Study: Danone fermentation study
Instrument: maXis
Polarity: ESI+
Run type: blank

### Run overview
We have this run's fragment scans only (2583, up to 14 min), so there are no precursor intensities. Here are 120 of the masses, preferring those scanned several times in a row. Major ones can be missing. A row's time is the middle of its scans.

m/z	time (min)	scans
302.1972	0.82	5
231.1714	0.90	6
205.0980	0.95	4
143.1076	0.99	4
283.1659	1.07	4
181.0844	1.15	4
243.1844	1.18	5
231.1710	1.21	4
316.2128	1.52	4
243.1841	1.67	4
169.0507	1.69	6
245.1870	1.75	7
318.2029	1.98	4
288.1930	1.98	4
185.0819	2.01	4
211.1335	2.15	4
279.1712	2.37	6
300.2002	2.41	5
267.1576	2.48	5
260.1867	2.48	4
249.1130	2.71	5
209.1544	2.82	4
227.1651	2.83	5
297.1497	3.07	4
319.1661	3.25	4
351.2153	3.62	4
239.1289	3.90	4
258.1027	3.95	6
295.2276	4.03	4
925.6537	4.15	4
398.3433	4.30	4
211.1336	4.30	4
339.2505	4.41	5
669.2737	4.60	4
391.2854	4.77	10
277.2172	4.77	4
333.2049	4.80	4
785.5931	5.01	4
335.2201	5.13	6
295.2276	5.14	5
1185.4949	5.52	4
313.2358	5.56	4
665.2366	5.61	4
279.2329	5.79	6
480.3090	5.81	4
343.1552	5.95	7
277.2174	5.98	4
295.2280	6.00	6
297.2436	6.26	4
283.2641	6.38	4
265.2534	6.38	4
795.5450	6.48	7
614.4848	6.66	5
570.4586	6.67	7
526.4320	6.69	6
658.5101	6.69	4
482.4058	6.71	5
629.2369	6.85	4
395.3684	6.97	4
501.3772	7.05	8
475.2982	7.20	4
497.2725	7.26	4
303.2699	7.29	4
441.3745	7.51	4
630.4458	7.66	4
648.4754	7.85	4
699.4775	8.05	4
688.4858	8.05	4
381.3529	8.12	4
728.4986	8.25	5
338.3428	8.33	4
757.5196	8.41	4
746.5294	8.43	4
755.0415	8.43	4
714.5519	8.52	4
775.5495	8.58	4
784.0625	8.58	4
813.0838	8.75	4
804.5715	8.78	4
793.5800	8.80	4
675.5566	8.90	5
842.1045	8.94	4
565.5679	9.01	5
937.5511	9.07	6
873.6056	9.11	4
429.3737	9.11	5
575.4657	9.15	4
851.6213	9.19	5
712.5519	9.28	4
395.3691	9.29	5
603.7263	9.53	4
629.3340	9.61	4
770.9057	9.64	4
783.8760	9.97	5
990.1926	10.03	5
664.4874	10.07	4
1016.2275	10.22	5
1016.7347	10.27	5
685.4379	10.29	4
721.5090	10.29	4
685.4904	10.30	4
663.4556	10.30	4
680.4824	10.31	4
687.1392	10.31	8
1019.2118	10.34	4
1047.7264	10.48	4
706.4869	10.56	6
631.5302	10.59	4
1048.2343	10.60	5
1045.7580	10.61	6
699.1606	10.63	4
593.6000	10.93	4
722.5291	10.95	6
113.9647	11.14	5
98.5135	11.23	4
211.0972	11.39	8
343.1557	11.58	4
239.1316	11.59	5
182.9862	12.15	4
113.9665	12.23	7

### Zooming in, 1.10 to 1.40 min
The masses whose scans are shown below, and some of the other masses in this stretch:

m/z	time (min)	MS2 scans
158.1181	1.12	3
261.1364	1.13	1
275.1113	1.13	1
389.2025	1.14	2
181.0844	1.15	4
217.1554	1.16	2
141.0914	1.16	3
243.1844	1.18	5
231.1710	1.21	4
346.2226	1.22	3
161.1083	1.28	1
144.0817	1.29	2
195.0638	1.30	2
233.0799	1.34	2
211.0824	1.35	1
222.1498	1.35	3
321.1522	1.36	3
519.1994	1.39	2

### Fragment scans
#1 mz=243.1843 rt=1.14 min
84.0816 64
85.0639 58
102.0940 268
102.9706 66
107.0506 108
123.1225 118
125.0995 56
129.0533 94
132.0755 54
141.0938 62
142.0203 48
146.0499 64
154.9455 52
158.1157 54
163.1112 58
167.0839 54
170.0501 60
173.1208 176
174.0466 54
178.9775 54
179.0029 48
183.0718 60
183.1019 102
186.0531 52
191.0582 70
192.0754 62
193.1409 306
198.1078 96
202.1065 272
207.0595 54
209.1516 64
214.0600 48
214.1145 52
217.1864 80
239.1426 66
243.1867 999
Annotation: Small ions: 84.0816 C5H10N+.

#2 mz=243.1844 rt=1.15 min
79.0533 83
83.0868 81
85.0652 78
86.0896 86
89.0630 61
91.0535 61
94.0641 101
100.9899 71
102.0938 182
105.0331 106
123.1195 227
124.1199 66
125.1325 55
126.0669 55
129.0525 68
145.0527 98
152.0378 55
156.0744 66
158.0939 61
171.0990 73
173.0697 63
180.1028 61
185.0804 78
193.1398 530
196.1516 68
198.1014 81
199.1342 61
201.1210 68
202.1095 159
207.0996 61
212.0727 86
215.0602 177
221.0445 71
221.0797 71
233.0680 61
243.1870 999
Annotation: Small ions: 125.1325 C9H17+, 83.0868 C6H11+.

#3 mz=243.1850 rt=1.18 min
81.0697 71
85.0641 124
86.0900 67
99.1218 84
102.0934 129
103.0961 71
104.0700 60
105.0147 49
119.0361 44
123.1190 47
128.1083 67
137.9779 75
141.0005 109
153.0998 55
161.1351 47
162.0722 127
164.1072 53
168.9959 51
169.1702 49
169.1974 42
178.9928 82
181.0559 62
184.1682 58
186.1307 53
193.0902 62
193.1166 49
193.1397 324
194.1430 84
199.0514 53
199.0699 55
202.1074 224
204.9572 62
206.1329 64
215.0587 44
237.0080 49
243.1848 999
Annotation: Small ions: 169.1702 C10H21N2+, 81.0697 C6H9+.

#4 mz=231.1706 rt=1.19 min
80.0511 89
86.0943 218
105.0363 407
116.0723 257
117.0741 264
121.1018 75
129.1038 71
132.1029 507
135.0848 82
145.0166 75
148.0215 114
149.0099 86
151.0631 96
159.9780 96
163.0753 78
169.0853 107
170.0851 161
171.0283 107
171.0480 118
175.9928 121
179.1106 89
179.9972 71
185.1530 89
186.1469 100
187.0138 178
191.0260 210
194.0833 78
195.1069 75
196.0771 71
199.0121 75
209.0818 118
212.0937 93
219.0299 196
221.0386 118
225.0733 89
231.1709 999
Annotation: Ion formula probably C11H23N2O3+.

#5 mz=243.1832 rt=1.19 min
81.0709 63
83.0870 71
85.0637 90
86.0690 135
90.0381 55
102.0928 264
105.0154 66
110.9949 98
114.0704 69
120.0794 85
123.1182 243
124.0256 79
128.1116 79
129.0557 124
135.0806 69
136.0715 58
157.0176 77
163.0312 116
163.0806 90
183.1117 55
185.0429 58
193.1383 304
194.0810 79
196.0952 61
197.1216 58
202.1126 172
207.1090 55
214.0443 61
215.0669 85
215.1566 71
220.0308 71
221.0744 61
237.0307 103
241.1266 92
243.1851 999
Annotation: Small ions: 123.1182 C9H15+, 102.0928 C5H12NO+, 83.0870 C6H11+, 81.0709 C6H9+.

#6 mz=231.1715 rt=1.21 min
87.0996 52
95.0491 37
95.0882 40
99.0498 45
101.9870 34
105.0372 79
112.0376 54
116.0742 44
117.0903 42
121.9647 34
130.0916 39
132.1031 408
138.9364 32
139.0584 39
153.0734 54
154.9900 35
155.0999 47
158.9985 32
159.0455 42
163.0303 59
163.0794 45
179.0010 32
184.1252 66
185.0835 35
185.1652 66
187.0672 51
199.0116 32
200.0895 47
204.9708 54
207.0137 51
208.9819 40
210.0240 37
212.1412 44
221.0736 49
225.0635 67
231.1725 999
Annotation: Ion formula probably C11H23N2O3+.

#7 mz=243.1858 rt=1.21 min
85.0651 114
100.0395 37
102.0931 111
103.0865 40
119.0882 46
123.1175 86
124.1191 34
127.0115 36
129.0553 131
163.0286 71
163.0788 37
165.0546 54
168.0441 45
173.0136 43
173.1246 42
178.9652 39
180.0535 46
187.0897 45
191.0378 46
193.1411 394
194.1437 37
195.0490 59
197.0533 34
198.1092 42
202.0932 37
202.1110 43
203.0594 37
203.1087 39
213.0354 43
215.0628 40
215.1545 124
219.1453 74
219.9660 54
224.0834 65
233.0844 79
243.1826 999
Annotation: Mass differences fit C2H4 to 215.1545. Small ions: 123.1175 C9H15+.

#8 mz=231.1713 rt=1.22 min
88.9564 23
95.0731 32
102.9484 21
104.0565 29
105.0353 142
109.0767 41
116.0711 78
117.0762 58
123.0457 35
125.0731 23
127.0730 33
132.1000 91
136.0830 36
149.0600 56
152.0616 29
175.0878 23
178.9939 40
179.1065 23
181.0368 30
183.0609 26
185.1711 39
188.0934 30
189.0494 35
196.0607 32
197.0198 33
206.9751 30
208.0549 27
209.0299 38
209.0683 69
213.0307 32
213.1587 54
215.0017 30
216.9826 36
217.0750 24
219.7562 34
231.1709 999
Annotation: Ion formula probably C11H23N2O3+.

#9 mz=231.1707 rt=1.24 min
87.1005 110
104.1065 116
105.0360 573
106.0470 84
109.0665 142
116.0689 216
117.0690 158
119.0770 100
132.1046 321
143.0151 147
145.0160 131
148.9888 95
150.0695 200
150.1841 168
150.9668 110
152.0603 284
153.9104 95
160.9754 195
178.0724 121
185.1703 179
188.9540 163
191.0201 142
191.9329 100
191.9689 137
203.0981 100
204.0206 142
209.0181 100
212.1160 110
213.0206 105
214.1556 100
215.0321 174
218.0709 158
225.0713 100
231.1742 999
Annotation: Small ions: 104.1065 C5H14NO+.

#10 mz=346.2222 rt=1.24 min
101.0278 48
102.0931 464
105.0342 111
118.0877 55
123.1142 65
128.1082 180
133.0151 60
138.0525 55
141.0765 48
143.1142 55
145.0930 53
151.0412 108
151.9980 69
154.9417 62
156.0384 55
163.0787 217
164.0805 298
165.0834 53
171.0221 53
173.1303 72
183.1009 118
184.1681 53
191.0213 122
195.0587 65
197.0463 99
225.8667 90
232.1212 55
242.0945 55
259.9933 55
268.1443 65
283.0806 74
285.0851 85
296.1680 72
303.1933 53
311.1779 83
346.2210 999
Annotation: Mass differences fit C6H10O5 to 184.1681. Small ions: 128.1082 C7H14NO+, 118.0877 C5H12NO2+.

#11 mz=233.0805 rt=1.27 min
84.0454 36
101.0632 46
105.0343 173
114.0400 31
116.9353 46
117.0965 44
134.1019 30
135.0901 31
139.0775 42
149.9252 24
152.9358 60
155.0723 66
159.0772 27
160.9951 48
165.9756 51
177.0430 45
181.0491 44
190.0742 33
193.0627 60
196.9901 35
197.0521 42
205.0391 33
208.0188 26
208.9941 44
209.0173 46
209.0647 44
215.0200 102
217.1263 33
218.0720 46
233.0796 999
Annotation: Mass differences fit HNCO to 190.0742. Small ions: 84.0454 C4H6NO+.

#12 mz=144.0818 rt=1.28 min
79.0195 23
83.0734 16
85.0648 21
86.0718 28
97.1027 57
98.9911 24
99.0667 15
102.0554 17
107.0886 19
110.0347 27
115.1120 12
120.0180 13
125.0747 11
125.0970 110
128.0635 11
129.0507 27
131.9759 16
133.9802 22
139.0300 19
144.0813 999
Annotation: Unknown.

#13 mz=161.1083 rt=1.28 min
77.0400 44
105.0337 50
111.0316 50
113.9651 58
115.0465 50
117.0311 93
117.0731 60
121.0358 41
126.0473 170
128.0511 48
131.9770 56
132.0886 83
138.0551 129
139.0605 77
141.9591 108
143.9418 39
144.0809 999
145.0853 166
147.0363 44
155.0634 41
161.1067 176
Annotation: Ion C10H13N2+, likely [M+H]+ of C10H12N2; structure open.
Fragment ions: 77.0400 C6H5+ loss of C4H8N2 | 144.0809 C10H10N+ loss of NH3 | 161.1067 C10H13N2+ precursor
Candidates for C10H12N2 [M+H]+, with the chance of each: Anatabine, C1=CCC(c2cccnc2)NC1, p=0.07 | Tryptamine, NCCc1c[nH]c2ccccc12, p=0.03 | 2H-quinolizin-1-ylmethanamine, NCC1=C2C=CC=CN2C=CC1, p=0.03 | something else, p=0.87

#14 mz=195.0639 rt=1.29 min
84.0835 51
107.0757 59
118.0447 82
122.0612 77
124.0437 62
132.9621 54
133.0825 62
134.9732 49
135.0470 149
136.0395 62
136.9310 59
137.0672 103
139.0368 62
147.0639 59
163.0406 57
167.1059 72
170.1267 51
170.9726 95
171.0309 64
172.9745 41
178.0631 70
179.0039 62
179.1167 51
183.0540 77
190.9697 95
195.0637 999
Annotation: Ion formula probably C8H12NaO4+. This scan alone may not settle the call.

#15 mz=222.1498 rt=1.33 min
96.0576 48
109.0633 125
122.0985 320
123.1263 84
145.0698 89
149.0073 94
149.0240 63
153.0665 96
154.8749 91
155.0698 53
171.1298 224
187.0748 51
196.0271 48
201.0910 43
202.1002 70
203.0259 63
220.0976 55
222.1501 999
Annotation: Ion formula probably C13H20NO2+. This scan alone may not settle the call.

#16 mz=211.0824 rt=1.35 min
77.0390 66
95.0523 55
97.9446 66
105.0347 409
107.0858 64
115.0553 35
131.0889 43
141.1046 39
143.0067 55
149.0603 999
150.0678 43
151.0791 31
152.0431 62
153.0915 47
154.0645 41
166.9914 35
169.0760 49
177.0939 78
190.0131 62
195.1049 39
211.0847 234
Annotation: Unassigned.

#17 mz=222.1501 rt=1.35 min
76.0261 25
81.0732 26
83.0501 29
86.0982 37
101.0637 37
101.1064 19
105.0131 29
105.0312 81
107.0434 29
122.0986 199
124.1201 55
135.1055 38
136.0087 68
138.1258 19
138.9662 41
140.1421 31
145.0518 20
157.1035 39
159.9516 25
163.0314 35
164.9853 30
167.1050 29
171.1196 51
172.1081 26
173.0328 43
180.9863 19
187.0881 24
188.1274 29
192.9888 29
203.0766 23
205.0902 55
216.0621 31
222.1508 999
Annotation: Ion formula probably C13H20NO2+.

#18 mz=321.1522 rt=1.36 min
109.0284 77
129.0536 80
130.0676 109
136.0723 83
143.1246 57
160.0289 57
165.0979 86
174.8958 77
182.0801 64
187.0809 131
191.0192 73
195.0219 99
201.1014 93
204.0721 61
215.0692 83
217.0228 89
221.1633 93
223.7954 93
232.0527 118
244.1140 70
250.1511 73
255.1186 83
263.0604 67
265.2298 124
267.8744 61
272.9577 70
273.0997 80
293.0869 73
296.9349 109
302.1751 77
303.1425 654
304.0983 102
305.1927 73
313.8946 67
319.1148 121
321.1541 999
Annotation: Mass differences fit H2O to 303.1425.

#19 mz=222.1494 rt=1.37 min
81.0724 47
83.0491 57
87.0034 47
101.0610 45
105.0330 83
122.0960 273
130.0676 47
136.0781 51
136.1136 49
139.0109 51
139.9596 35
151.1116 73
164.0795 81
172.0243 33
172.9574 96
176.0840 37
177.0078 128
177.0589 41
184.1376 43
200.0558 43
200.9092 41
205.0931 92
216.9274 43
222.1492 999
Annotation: Ion formula probably C13H20NO2+.

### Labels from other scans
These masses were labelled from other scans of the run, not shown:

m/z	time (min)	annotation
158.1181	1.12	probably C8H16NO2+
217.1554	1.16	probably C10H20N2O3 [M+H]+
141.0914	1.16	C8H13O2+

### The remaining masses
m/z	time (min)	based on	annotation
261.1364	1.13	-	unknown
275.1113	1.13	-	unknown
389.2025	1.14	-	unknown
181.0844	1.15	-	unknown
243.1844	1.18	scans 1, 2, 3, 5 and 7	unknown
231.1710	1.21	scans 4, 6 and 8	tentatively C11H23N2O3+
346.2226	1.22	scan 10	unknown
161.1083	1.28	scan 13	probably C10H12N2 [M+H]+
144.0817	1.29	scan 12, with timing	probably [M+H-NH3]+ of the molecule that gives 161.1083 (C10H12N2)
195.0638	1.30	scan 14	tentatively C8H12NaO4+
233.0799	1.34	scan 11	unknown
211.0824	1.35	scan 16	unknown
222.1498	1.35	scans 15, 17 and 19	tentatively C13H20NO2+
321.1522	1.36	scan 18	unknown
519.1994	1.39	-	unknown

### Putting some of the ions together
- At 1.28 min, 2 masses probably come from one molecule, C10H12N2: 161.1083 [M+H]+ and 144.0817 [M+H-NH3]+.